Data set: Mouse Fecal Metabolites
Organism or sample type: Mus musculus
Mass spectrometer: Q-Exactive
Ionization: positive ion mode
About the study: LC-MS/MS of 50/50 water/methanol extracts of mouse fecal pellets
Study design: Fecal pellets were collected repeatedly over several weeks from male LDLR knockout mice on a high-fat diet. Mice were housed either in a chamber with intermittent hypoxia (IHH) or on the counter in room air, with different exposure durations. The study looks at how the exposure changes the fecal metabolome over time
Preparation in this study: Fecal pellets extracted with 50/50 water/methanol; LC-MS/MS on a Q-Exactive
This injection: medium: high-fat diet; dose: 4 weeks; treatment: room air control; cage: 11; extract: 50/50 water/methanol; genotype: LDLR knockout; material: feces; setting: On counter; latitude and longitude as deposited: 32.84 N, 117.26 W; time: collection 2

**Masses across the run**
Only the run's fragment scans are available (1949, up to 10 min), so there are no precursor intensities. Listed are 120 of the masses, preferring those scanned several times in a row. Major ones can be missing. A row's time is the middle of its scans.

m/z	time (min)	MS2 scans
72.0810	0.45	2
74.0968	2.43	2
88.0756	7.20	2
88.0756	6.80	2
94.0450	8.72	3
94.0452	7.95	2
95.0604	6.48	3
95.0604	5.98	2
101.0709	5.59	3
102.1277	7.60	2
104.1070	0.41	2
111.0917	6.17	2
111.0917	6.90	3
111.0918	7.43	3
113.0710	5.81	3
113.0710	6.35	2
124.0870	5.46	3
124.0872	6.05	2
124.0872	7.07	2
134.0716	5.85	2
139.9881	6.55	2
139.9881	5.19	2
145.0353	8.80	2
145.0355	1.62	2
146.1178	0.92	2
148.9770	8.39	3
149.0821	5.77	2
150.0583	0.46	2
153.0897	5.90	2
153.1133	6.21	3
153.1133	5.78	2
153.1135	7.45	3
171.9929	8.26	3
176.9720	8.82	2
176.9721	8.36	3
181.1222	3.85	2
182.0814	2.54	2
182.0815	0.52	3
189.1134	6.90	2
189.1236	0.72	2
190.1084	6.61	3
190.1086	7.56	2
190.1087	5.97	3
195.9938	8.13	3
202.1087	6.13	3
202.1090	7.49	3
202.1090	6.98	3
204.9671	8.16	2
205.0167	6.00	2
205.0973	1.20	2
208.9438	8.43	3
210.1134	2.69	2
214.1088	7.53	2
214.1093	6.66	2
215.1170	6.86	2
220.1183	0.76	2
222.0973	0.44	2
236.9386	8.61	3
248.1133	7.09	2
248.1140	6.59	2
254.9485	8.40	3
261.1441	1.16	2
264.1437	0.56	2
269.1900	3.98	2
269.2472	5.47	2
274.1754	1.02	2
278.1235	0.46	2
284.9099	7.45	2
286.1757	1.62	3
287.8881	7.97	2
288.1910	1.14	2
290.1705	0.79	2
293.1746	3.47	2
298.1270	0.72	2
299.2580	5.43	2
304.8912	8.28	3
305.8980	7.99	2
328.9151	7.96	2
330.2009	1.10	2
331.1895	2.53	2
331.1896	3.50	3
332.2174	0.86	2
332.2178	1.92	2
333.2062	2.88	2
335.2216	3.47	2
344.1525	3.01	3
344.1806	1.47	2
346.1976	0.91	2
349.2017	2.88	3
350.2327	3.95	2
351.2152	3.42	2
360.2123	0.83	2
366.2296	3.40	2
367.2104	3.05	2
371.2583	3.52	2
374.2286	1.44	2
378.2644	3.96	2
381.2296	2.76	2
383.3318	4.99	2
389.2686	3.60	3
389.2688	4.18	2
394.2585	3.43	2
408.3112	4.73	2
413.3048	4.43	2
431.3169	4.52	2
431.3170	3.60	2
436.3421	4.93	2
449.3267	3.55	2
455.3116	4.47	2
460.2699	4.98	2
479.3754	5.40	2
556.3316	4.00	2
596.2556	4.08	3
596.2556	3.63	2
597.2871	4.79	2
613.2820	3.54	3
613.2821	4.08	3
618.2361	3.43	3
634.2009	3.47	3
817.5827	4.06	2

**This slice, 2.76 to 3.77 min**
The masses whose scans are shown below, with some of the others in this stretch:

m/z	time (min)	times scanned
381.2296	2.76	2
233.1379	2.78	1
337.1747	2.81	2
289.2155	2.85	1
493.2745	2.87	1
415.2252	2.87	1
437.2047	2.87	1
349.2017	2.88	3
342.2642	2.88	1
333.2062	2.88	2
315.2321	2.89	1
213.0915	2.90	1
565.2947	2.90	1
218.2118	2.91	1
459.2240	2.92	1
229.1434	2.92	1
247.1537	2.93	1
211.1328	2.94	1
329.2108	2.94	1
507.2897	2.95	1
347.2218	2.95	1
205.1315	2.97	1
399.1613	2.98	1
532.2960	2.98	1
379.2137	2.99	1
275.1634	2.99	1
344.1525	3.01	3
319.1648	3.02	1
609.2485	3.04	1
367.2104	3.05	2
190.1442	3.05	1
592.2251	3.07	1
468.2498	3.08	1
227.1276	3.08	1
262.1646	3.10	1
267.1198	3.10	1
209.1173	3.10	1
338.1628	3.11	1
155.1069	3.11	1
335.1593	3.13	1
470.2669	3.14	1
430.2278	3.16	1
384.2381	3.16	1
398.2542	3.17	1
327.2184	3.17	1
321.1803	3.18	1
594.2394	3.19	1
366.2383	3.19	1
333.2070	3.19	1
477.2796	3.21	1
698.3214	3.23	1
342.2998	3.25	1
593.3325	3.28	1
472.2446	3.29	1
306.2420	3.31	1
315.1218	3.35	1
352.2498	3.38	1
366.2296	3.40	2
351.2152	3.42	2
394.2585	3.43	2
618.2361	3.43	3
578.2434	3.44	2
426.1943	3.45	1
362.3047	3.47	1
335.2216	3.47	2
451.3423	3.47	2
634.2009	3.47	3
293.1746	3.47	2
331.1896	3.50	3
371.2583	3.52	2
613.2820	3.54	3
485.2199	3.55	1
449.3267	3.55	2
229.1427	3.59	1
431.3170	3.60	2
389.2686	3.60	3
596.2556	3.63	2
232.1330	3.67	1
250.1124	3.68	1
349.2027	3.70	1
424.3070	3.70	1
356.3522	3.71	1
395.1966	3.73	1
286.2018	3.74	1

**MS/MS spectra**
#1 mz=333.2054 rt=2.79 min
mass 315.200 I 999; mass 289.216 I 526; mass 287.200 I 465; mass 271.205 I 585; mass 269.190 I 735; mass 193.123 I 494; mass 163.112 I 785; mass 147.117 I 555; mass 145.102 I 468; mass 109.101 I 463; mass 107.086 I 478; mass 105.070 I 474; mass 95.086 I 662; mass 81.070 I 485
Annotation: Neutral losses: CO2 to 289.216, CH2O2 to 287.200, CH2O2 + H2O to 269.190. Small ions: 147.117 C11H15+, 145.102 C11H13+, 109.101 C8H13+, 107.086 C8H11+, 105.070 C8H9+, 95.086 C7H11+, 81.070 C6H9+. No confident formula. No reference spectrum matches.

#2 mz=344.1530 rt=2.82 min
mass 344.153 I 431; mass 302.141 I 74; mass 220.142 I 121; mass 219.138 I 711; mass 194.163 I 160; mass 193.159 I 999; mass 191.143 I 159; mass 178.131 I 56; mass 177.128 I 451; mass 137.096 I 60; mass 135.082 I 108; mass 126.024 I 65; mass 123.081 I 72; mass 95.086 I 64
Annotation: Ion formula probably C16H26NO5S+. Confidence 0.77.
Peak formulas, by exact mass: 95.086 C7H11+; 123.081 C8H11O+; 137.096 C9H13O+; 177.128 C12H17O+; 191.143 C13H19O+; 193.159 C13H21O+; 219.138 C14H19O2+; 302.141 C14H24NO4S+ (C2H2O lost); 344.153 C16H26NO5S+ precursor

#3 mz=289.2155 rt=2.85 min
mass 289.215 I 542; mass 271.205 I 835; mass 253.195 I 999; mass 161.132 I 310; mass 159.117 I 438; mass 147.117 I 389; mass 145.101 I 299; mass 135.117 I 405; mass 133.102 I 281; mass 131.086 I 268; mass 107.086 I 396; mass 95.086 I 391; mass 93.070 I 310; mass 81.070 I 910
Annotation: Ion formula C19H29O2+; adduct and structure open. Confidence 1.00. Class: Steroids and steroid derivatives.
Peak formulas, by exact mass: 81.070 C6H9+; 93.070 C7H9+; 95.086 C7H11+; 107.086 C8H11+; 131.086 C10H11+; 133.102 C10H13+; 135.117 C10H15+; 145.101 C11H13+; 147.117 C11H15+; 159.117 C12H15+; 161.132 C12H17+; 253.195 C19H25+ (2 H2O lost); 271.205 C19H27O+ (H2O lost); 289.215 C19H29O2+ precursor

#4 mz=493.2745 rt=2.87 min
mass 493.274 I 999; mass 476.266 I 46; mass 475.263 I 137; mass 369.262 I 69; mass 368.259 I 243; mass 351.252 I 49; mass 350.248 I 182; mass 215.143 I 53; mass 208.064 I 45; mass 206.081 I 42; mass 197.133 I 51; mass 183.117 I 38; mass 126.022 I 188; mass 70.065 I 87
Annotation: Neutral losses: H2O to 475.263. Small ions: 70.065 C4H8N+. Tentative formulas, best first: C26H41N2O5S+ 0.36. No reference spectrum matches.

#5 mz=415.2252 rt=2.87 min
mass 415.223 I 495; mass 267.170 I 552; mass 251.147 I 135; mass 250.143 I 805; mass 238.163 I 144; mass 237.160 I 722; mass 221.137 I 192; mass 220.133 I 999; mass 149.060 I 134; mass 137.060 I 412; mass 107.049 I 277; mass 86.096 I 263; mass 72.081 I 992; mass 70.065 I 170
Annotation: C23H31N2O5+; most likely C23H30N2O5 as [M+H]+. No structure assigned. Confidence 0.99. Class: Phenols.
Peak formulas, by exact mass: 70.065 C4H8N+; 72.081 C4H10N+; 86.096 C5H12N+; 107.049 C7H7O+; 137.060 C8H9O2+; 149.060 C9H9O2+; 220.133 C13H18NO2+; 237.160 C13H21N2O2+; 250.143 C14H20NO3+; 267.170 C14H23N2O3+; 415.223 C23H31N2O5+ precursor
Structure candidates for C23H30N2O5 [M+H]+, most likely first: COc1cc(CCC(=O)NCCCCNC(=O)CCc2ccc(O)cc2)ccc1O (in silico) 0.21; something else 0.79

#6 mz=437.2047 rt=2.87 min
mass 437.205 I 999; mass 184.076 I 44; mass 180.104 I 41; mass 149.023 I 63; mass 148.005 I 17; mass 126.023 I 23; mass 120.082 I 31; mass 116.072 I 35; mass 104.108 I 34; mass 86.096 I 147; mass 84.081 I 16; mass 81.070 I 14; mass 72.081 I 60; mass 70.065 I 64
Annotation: C23H30N2NaO5+; most likely C23H30N2O5 as [M+Na]+. No structure assigned. Confidence 0.93. Class: Phenols. This ion alone may not settle the call.
Peak formulas, by exact mass: 70.065 C4H8N+; 72.081 C4H10N+; 81.070 C6H9+; 84.081 C5H10N+; 86.096 C5H12N+; 104.108 C5H14NO+; 149.023 C8H5O3+; 184.076 C12H10NO+; 437.205 C23H30N2NaO5+ precursor

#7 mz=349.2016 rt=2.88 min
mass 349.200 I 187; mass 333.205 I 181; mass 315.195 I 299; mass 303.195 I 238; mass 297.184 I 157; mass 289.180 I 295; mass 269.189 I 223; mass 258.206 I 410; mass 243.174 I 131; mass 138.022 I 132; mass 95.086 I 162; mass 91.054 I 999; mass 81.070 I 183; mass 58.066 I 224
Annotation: Ion formula C20H29O5+; adduct and structure open. Confidence 0.99.
Peak formulas, by exact mass: 81.070 C6H9+; 91.054 C7H7+; 95.086 C7H11+; 243.174 C17H23O+; 269.189 C19H25O+ (CH4O4 lost); 289.180 C18H25O3+ (C2H4O2 lost); 303.195 C19H27O3+ (CH2O2 lost); 349.200 C20H29O5+ precursor

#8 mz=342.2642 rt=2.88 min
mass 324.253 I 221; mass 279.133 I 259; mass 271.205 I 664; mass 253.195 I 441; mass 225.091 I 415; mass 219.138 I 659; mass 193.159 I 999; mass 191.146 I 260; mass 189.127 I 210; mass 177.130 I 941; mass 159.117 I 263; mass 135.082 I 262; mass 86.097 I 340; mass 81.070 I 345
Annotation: Neutral losses: H2O to 324.253. Small ions: 86.097 C5H12N+, 81.070 C6H9+. No confident formula. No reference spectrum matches.

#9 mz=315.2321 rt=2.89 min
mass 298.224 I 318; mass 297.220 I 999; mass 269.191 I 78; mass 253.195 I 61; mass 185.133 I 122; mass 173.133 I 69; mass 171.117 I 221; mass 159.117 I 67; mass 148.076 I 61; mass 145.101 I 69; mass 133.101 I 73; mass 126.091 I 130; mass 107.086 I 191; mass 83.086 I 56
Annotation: Ion formula C21H31O2+; adduct and structure open. Confidence 1.00. Class: Steroids and steroid derivatives.
Peak formulas, by exact mass: 83.086 C6H11+; 107.086 C8H11+; 133.101 C10H13+; 145.101 C11H13+; 159.117 C12H15+; 171.117 C13H15+; 173.133 C13H17+; 185.133 C14H17+; 253.195 C19H25+ (C2H6O2 lost); 269.191 C19H25O+ (C2H6O lost); 297.220 C21H29O+ (H2O lost)
Structure candidates, most likely first: 16-Dehydropregnenolone, CC(=O)C1=CCC2C3CC=C4CC(O)CCC4(C)C3CCC12C as [M+H]+ 0.14; 3alpha-Hydroxytibolone, C#CC1(O)CCC2C3C(C)CC4=C(CCC(O)C4)C3CCC21C as [M+H]+ 0.14; 17alpha-hydroxypregnenolone, CC(=O)C1(O)CCC2C3CC=C4CC(O)CCC4(C)C3CCC21C as [M+H-H2O]+ 0.07; C=C1CCC(O)CC1=CC=C1CCCC2(C)C(C(C)=O)CCC12 as [M+H]+ 0.03; something else 0.62

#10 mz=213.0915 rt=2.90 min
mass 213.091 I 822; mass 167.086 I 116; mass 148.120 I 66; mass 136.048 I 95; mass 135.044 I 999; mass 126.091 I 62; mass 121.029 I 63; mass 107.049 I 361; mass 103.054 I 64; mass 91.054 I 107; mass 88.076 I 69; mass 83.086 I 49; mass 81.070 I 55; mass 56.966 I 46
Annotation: Tentatively Pinosylvin, Oc1cc(O)cc(C=Cc2ccccc2)c1 (C14H12O2, [M+H]+). Confidence 0.60.
Peak formulas, by exact mass: 81.070 C6H9+; 91.054 C7H7+; 103.054 C8H7+; 107.049 C7H7O+; 121.029 C7H5O2+ (C7H8 lost); 135.044 C8H7O2+ (C6H6 lost); 167.086 C13H11+ (CH2O2 lost); 213.091 C14H13O2+ precursor
Structure candidates for C14H12O2 [M+H]+, most likely first: Pinosylvin, Oc1cc(O)cc(C=Cc2ccccc2)c1 0.60; 2-phenyl-2,3-dihydro-1-benzofuran-4-ol, Oc1cccc2c1CC(c1ccccc1)O2 0.04; something else 0.36

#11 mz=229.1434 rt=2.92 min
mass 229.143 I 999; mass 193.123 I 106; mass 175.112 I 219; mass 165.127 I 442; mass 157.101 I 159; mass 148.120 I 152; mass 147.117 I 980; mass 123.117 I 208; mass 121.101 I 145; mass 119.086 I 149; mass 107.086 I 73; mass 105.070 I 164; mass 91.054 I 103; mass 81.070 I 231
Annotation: Ion formula C12H21O4+; adduct and structure open. Confidence 1.00.
Peak formulas, by exact mass: 81.070 C6H9+; 91.054 C7H7+; 105.070 C8H9+; 107.086 C8H11+; 119.086 C9H11+; 121.101 C9H13+; 123.117 C9H15+; 147.117 C11H15+; 157.101 C12H13+; 165.127 C11H17O+ (CH2O2 + H2O lost); 175.112 C12H15O+ (3 H2O lost); 193.123 C12H17O2+ (2 H2O lost); 229.143 C12H21O4+ precursor

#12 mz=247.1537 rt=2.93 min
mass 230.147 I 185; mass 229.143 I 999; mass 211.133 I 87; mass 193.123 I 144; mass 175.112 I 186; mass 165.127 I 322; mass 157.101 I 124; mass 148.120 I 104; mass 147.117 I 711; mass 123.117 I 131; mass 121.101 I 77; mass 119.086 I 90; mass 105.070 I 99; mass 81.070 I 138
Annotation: C12H23O5+; most likely C12H22O5 as [M+H]+. No structure assigned. Confidence 0.99.
Peak formulas, by exact mass: 81.070 C6H9+; 105.070 C8H9+; 119.086 C9H11+; 121.101 C9H13+; 123.117 C9H15+; 147.117 C11H15+; 157.101 C12H13+; 165.127 C11H17O+; 175.112 C12H15O+; 193.123 C12H17O2+ (3 H2O lost); 211.133 C12H19O3+ (2 H2O lost); 229.143 C12H21O4+ (H2O lost)
Structure candidates for C12H22O5 [M+H]+, most likely first: 3-hydroxydodecanedioic acid, O=C(O)CCCCCCCCC(O)CC(=O)O 0.43; 6-hydroxydodecanedioic acid, O=C(O)CCCCCC(O)CCCCC(=O)O 0.08; 5-hydroxydodecanedioic acid, O=C(O)CCCCCCC(O)CCCC(=O)O 0.05; something else 0.44

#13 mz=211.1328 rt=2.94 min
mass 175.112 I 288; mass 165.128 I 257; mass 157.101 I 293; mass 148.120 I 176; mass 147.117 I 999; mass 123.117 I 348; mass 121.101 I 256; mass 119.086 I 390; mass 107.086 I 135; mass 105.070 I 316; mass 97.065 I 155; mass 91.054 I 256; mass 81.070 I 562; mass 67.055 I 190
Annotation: Elutes with scan 12, and together they fit one molecule, C12H22O5, as [M+H]+ there and [M+H-2H2O]+ here. So this ion is probably C12H19O3+.
Peak formulas, by exact mass: 67.055 C5H7+; 81.070 C6H9+; 91.054 C7H7+; 97.065 C6H9O+; 105.070 C8H9+; 107.086 C8H11+; 119.086 C9H11+ (C3H8O3 lost); 121.101 C9H13+ (C3H6O3 lost); 123.117 C9H15+ (C3H4O3 lost); 147.117 C11H15+ (CH2O2 + H2O lost); 157.101 C12H13+ (3 H2O lost); 165.128 C11H17O+ (CH2O2 lost); 175.112 C12H15O+ (2 H2O lost)

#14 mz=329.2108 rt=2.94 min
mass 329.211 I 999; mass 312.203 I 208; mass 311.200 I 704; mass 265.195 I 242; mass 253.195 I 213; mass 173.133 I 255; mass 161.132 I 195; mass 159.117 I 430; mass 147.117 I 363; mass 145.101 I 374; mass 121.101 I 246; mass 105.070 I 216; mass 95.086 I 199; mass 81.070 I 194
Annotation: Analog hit: Gitoxigenin | CC12CCC(O)CC1CCC1C2CCC2(C)C(C3=CC(=O)OC3)C(O)CC12O | [M+H-H2O]+ | delta -44.0262 | -C2H4O. That gives C21H29O3+. Treat the relationship as a lead only.
Peak formulas, by exact mass: 81.070 C6H9+; 95.086 C7H11+; 105.070 C8H9+; 121.101 C9H13+; 145.101 C11H13+; 147.117 C11H15+; 159.117 C12H15+; 161.132 C12H17+; 173.133 C13H17+; 265.195 C20H25+ (CH2O2 + H2O lost); 311.200 C21H27O2+ (H2O lost); 329.211 C21H29O3+ precursor

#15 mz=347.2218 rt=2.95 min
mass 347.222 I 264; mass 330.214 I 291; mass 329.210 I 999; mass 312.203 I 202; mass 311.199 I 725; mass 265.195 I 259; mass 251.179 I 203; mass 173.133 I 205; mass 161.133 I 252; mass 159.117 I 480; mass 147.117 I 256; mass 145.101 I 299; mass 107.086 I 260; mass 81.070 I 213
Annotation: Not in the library, but it fragments like Digitoxigenin (CC12CCC(O)CC1CCC1C2CCC2(C)C(C3=CC(=O)OC3)CCC12O) offset by -28.0313 = -C2H4. Formula C21H30O4, [M+H]+. The formula is firmer than the structure.
Peak formulas, by exact mass: 81.070 C6H9+; 107.086 C8H11+; 145.101 C11H13+; 147.117 C11H15+; 159.117 C12H15+; 161.133 C12H17+; 173.133 C13H17+; 251.179 C19H23+; 265.195 C20H25+; 311.199 C21H27O2+ (2 H2O lost); 329.210 C21H29O3+ (H2O lost); 347.222 C21H31O4+ precursor

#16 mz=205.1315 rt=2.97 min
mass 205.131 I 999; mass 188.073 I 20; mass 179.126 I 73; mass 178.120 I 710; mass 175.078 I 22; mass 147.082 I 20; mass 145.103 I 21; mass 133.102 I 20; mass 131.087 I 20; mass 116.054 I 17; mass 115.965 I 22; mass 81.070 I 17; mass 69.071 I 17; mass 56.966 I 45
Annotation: Ion formula C10H18N2NaO+; adduct and structure open. Confidence 0.94.
Peak formulas, by exact mass: 178.120 C9H17NNaO+ (HCN lost); 205.131 C10H18N2NaO+ precursor

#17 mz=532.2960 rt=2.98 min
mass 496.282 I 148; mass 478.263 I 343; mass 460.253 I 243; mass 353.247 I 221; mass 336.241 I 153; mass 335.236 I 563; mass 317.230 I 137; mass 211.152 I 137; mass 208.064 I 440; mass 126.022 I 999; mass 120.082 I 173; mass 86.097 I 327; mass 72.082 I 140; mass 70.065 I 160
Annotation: C26H46NO8S+; most likely C26H45NO8S as [M+H]+. No structure assigned. Confidence 0.92. Class: Steroids and steroid derivatives.
Peak formulas, by exact mass: 70.065 C4H8N+; 72.082 C4H10N+; 86.097 C5H12N+; 126.022 C2H8NO3S+; 208.064 C7H14NO4S+; 211.152 C13H23S+; 317.230 C21H33S+; 335.236 C24H31O+; 353.247 C24H33O2+; 460.253 C26H38NO4S+; 478.263 C26H40NO5S+ (3 H2O lost)
Structure candidates for C26H45NO8S [M+H]+, most likely first: CC(CCC(=O)NCCS(=O)(=O)O)C1CCC2(O)C3C(O)CC4CC(O)CC(O)C4(C)C3CCC12C 0.04; CC(CCC(=O)NCCS(=O)(=O)O)C1CCC2C3C(O)C(O)C4CC(O)CCC4(C)C3CC(O)C12C (in silico) 0.03; CC(CCC(=O)NCCS(=O)(=O)O)C1C(O)CC2C3C(O)C(O)C4CC(O)CCC4(C)C3CCC21C (in silico) 0.03; something else 0.90

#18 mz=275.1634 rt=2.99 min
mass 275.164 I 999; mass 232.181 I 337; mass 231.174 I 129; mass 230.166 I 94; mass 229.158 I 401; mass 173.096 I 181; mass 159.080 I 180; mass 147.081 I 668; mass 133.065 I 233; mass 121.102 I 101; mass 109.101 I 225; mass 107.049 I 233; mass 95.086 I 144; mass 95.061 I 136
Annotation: Ion formula C17H23O3+; adduct and structure open. Confidence 1.00.
Peak formulas, by exact mass: 95.086 C7H11+; 107.049 C7H7O+; 109.101 C8H13+; 121.102 C9H13+; 133.065 C9H9O+; 147.081 C10H11O+; 159.080 C11H11O+; 173.096 C12H13O+; 229.158 C16H21O+ (CH2O2 lost); 230.166 C16H22O+•; 231.174 C16H23O+ (CO2 lost); 275.164 C17H23O3+ precursor

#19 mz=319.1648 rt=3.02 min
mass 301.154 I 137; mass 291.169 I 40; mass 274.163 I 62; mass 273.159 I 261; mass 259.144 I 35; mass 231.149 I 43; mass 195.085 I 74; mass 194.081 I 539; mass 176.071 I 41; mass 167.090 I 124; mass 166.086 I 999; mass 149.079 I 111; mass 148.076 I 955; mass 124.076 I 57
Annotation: Ion formula C17H23N2O4+; adduct and structure open. Confidence 1.00.
Peak formulas, by exact mass: 124.076 C7H10NO+; 148.076 C9H10NO+; 166.086 C9H12NO2+; 176.071 C10H10NO2+; 194.081 C10H12NO3+; 231.149 C14H19N2O+ (C3H4O3 lost); 273.159 C16H21N2O2+ (CH2O2 lost); 291.169 C16H23N2O3+ (CO lost); 301.154 C17H21N2O3+ (H2O lost)

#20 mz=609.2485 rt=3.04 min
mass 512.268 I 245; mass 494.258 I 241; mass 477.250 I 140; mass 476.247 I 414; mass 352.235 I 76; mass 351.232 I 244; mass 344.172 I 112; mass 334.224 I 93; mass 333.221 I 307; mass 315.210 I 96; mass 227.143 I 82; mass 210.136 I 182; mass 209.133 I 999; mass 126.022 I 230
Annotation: C26H45N2O10S2+; most likely C26H41NO10S2 as [M+NH4]+. No structure assigned. Confidence 0.94. Class: Steroids and steroid derivatives.
Peak formulas, by exact mass: 126.022 C2H8NO3S+; 227.143 C16H19O+; 476.247 C22H38NO10+; 512.268 C26H42NO7S+ (H3NO3S lost)

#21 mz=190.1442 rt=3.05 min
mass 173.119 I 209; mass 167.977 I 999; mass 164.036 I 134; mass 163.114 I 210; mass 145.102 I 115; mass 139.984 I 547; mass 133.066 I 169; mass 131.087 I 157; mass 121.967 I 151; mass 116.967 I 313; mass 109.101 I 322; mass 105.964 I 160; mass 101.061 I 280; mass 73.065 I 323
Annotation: Ion formula probably C9H20NO3+. Much of the strong signal is not assigned to this ion.

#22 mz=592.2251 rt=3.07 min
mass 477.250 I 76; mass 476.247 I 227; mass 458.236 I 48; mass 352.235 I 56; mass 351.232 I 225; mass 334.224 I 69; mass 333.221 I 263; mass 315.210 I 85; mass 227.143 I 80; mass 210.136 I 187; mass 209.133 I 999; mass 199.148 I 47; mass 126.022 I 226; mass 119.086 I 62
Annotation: Ion formula C26H42NO10S2+; adduct and structure open. Confidence 0.90. Class: Steroids and steroid derivatives.
Peak formulas, by exact mass: 119.086 C9H11+; 126.022 C2H8NO3S+; 199.148 C15H19+; 209.133 C16H17+; 227.143 C16H19O+; 315.210 C24H27+; 333.221 C24H29O+; 351.232 C24H31O2+; 476.247 C22H38NO10+

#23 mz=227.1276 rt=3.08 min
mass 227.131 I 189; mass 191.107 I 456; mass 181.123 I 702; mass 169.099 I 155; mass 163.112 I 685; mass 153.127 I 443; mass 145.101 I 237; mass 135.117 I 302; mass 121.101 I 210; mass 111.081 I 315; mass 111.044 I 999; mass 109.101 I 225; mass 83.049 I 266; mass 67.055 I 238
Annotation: Ion formula C12H19O4+; adduct and structure open. Possibly formed in the source. Confidence 1.00.
Peak formulas, by exact mass: 67.055 C5H7+; 83.049 C5H7O+; 109.101 C8H13+; 111.044 C6H7O2+; 111.081 C7H11O+; 121.101 C9H13+; 135.117 C10H15+ (C2H4O4 lost); 145.101 C11H13+; 153.127 C10H17O+ (C2H2O3 lost); 163.112 C11H15O+ (CH2O2 + H2O lost); 181.123 C11H17O2+ (CH2O2 lost); 191.107 C12H15O2+ (2 H2O lost)

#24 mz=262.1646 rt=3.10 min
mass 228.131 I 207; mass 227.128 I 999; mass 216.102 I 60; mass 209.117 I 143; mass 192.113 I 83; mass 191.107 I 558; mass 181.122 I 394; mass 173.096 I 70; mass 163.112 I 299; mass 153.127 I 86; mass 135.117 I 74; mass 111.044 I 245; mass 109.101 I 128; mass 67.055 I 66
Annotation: C12H24NO5+; most likely C12H20O5 as [M+NH4]+. No structure assigned. Confidence 0.99.
Peak formulas, by exact mass: 67.055 C5H7+; 109.101 C8H13+; 111.044 C6H7O2+; 135.117 C10H15+; 153.127 C10H17O+; 163.112 C11H15O+; 173.096 C12H13O+; 181.122 C11H17O2+; 191.107 C12H15O2+; 209.117 C12H17O3+ (2 H2O + NH3 lost); 227.128 C12H19O4+ (H2O + NH3 lost)

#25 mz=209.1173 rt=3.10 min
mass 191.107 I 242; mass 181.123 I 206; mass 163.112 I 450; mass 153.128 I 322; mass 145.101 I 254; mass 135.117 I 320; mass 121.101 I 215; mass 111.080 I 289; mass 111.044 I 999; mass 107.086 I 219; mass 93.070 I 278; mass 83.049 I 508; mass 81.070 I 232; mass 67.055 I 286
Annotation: Comes out with scan 24, and together they fit one molecule, C12H20O5, as [M+NH4]+ there and [M+H-2H2O]+ here. That would make the ion C12H17O3+.
Peak formulas, by exact mass: 67.055 C5H7+; 81.070 C6H9+; 83.049 C5H7O+; 93.070 C7H9+; 107.086 C8H11+; 111.044 C6H7O2+ (C6H10O lost); 111.080 C7H11O+ (C5H6O2 lost); 121.101 C9H13+ (C3H4O3 lost); 135.117 C10H15+ (C2H2O3 lost); 145.101 C11H13+ (CH2O2 + H2O lost); 153.128 C10H17O+ (C2O2 lost); 163.112 C11H15O+ (CH2O2 lost); 181.123 C11H17O2+ (CO lost); 191.107 C12H15O2+ (H2O lost)

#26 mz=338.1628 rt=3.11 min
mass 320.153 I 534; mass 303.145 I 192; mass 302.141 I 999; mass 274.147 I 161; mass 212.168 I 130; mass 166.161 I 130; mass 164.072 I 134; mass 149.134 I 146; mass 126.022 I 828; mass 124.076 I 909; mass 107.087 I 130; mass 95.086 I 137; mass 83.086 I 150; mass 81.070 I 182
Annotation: C14H28NO6S+; most likely C14H27NO6S as [M+H]+. No structure assigned. Confidence 0.90.
Peak formulas, by exact mass: 81.070 C6H9+; 83.086 C6H11+; 95.086 C7H11+; 124.076 C7H10NO+; 126.022 C2H8NO3S+; 274.147 C13H24NO3S+ (CH2O2 + H2O lost); 302.141 C14H24NO4S+ (2 H2O lost); 320.153 C14H26NO5S+ (H2O lost)
Structure candidates for C14H27NO6S [M+H]+, most likely first: O=C(O)CCCCCCCCCCC(=O)NCCS(=O)(=O)O (in silico) 0.18; something else 0.82

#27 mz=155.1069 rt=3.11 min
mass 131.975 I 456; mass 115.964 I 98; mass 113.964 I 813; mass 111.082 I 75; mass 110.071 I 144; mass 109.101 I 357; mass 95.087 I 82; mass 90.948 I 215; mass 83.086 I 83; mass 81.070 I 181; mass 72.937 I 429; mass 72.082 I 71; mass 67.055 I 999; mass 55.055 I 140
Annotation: Ion formula probably C9H15O2+. This scan alone may not settle the call. Much of the strong signal is not assigned to this ion.

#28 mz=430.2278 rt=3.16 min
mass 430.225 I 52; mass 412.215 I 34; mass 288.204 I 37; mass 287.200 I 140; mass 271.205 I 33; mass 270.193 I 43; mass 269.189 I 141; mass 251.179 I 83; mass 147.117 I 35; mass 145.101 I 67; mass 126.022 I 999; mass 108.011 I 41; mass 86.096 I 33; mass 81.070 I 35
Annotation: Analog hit: taurohyocholic acid | CC(CCC(=O)NCCS(=O)(=O)O)C1CCC2C3C(O)C(O)C4CC(O)CCC4(C)C3CCC12C | [M+H-H2O]+ | delta -68.0626 | -C5H8. Ion formula C21H36NO6S+. The link is tentative.
Peak formulas, by exact mass: 81.070 C6H9+; 108.011 C2H6NO2S+; 126.022 C2H8NO3S+; 145.101 C11H13+; 147.117 C11H15+; 251.179 C19H23+; 269.189 C19H25O+; 287.200 C19H27O2+; 412.215 C21H34NO5S+ (H2O lost); 430.225 C21H36NO6S+ precursor

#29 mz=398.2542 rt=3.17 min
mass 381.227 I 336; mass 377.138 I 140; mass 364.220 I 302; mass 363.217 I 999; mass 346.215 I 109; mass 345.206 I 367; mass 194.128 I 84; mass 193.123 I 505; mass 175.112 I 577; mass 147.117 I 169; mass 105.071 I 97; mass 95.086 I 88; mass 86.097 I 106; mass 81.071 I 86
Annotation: Ion formula probably C21H36NO6+. Confidence 0.69.
Peak formulas, by exact mass: 81.071 C6H9+; 95.086 C7H11+; 105.071 C8H9+; 147.117 C11H15+; 175.112 C12H15O+; 193.123 C12H17O2+; 345.206 C21H29O4+ (2 H2O + NH3 lost); 346.215 C21H30O4+•; 363.217 C21H31O5+ (H2O + NH3 lost); 381.227 C21H33O6+ (NH3 lost)

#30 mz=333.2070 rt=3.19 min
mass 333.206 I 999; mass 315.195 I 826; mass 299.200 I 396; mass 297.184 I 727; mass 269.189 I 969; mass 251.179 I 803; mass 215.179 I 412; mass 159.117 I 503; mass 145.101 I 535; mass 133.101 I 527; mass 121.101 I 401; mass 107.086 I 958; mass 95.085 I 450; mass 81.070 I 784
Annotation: Level 3: C20H28O4 | [M+H]+ | 9-hydroxy-7-(2-hydroxypropan-2-yl)-1,4a-dimethyl-2,3,4,9,10,10a-hexahydrophenanthrene-1-carboxylic acid or isomer | CC1(C(=O)O)CCCC2(C)c3ccc(C(C)(C)O)cc3C(O)CC12. Class: Lipids and lipid-like molecules > Prenol lipids.
Peak formulas, by exact mass: 81.070 C6H9+; 95.085 C7H11+; 107.086 C8H11+; 121.101 C9H13+; 133.101 C10H13+; 145.101 C11H13+; 159.117 C12H15+; 251.179 C19H23+; 269.189 C19H25O+ (CH2O2 + H2O lost); 297.184 C20H25O2+ (2 H2O lost); 333.206 C20H29O4+ precursor

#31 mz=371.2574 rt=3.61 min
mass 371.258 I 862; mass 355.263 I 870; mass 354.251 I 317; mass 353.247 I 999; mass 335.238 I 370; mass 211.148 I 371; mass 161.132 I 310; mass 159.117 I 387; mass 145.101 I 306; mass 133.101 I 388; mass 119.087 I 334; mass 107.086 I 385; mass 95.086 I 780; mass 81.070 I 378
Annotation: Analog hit: a known compound | CC(CCC(=O)O)C1CCC2C3C(O)CC4CC(=O)CCC4(C)C3CCC12C | [M+H-H2O]+ | delta -2.0157 | -H2. That gives C24H35O3+. The scaffold is a hypothesis.
Peak formulas, by exact mass: 95.086 C7H11+; 107.086 C8H11+; 133.101 C10H13+; 145.101 C11H13+; 159.117 C12H15+; 161.132 C12H17+; 211.148 C16H19+; 335.238 C24H31O+ (2 H2O lost); 353.247 C24H33O2+ (H2O lost); 371.258 C24H35O3+ precursor

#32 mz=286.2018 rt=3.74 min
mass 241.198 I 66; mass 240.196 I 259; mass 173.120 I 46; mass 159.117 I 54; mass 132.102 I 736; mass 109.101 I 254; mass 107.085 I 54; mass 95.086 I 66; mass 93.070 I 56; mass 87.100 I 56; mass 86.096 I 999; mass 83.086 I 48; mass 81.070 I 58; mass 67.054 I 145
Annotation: Level 3: related to the [M+H]+ ion of Leu-C9:0, CCCCCCCCC(=O)NC(CC(C)C)C(=O)O, with +O -H2 (+13.9793 Da). Likely C15H27NO4, observed as [M+H]+. Likely change: CH2 oxidized to a carbonyl. Treat the relationship as a lead only.
Peak formulas, by exact mass: 81.070 C6H9+; 83.086 C6H11+; 86.096 C5H12N+; 93.070 C7H9+; 95.086 C7H11+; 107.085 C8H11+; 109.101 C8H13+; 132.102 C6H14NO2+; 240.196 C14H26NO2+ (CH2O2 lost)

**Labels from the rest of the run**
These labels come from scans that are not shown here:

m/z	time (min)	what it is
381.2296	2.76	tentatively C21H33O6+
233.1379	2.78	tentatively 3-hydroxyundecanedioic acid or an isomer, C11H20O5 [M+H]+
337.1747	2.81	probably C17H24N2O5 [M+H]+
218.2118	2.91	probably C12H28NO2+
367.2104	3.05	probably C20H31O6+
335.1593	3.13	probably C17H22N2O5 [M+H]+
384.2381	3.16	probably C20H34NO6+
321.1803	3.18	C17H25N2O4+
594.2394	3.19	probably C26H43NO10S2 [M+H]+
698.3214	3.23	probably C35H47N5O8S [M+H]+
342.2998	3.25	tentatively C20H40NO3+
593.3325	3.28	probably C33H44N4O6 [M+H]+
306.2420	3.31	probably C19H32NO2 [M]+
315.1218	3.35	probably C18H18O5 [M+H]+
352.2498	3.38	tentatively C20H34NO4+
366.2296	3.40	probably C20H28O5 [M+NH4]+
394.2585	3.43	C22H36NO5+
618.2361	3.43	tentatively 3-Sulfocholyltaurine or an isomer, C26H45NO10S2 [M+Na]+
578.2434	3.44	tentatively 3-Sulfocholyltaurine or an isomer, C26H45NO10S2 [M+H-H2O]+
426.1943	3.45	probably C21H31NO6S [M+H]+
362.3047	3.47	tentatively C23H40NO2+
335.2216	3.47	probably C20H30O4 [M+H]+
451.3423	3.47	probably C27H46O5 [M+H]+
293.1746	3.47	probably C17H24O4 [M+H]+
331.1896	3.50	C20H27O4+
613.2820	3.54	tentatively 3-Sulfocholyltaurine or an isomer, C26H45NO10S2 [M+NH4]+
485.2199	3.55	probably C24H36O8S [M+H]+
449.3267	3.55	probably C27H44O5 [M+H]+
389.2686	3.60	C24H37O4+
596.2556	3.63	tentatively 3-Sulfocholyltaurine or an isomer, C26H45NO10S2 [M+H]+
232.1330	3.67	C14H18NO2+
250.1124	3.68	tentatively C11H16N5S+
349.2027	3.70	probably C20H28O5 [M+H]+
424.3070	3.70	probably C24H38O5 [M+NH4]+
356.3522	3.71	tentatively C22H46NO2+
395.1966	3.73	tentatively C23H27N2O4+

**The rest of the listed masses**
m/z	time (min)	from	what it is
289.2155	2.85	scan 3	C19H29O2+
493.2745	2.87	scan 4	not assigned
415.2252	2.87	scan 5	probably C23H30N2O5 [M+H]+
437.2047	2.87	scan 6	probably C23H30N2O5 [M+Na]+
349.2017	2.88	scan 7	C20H29O5+
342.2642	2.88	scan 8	not assigned
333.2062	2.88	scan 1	not assigned
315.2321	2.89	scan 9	C21H31O2+
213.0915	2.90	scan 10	tentatively Pinosylvin, C14H12O2 [M+H]+
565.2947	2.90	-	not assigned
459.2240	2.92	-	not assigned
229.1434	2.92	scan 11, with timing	probably [M+H-H2O]+ of the molecule that gives 247.1537 (C12H22O5)
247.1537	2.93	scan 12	probably C12H22O5 [M+H]+
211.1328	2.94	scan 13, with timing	probably [M+H-2H2O]+ of the molecule that gives 247.1537 (C12H22O5)
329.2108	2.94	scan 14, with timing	probably [M+H-H2O]+ of the molecule that gives 347.2218 (C21H30O4)
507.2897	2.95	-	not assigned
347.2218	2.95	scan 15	probably C21H30O4 [M+H]+
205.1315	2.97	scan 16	C10H18N2NaO+
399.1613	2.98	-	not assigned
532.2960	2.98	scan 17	probably C26H45NO8S [M+H]+
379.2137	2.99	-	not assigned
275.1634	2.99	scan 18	C17H23O3+
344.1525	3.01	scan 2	tentatively C16H26NO5S+
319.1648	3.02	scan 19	C17H23N2O4+
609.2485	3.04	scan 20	probably C26H41NO10S2 [M+NH4]+
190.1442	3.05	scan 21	tentatively C9H20NO3+ (the spectrum may be mixed)
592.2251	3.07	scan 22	C26H42NO10S2+
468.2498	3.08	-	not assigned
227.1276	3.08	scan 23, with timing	probably [M+H-H2O]+ of the molecule that gives 262.1646 (C12H20O5)
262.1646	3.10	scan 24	probably C12H20O5 [M+NH4]+
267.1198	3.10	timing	probably [M+Na]+ of the molecule that gives 262.1646 (C12H20O5)
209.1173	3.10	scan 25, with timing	probably [M+H-2H2O]+ of the molecule that gives 262.1646 (C12H20O5)
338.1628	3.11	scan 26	probably C14H27NO6S [M+H]+
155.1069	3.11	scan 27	tentatively C9H15O2+ (the spectrum may be mixed)
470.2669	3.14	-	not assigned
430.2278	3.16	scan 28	C21H36NO6S+
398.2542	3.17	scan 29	tentatively C21H36NO6+
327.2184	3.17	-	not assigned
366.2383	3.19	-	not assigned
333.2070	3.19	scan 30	tentatively 9-hydroxy-7-(2-hydroxypropan-2-yl)-1,4a-dimethyl-2,3,4,9,10,10a-hexahydrophenanthrene-1-carboxylic acid or an isomer, C20H28O4 [M+H]+
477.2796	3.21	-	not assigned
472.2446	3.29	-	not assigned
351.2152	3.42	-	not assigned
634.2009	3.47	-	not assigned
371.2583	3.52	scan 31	C24H35O3+
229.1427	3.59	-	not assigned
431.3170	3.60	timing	probably [M+H-H2O]+ of the molecule that gives 449.3267 (C27H44O5)
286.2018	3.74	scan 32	probably C15H27NO4 [M+H]+

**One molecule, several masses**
- At 2.93 min, 3 masses probably come from one molecule, C12H22O5: 247.1537 [M+H]+, 229.1434 [M+H-H2O]+ and 211.1328 [M+H-2H2O]+.
- At 2.95 min, 2 masses probably come from one molecule, C21H30O4: 347.2218 [M+H]+ and 329.2108 [M+H-H2O]+.
- At 3.10 min, 4 masses probably come from one molecule, C12H20O5: 262.1646 [M+NH4]+, 267.1198 [M+Na]+, 227.1276 [M+H-H2O]+ and 209.1173 [M+H-2H2O]+.
- At 3.55 min, 2 masses probably come from one molecule, C27H44O5: 449.3267 [M+H]+ and 431.3170 [M+H-H2O]+.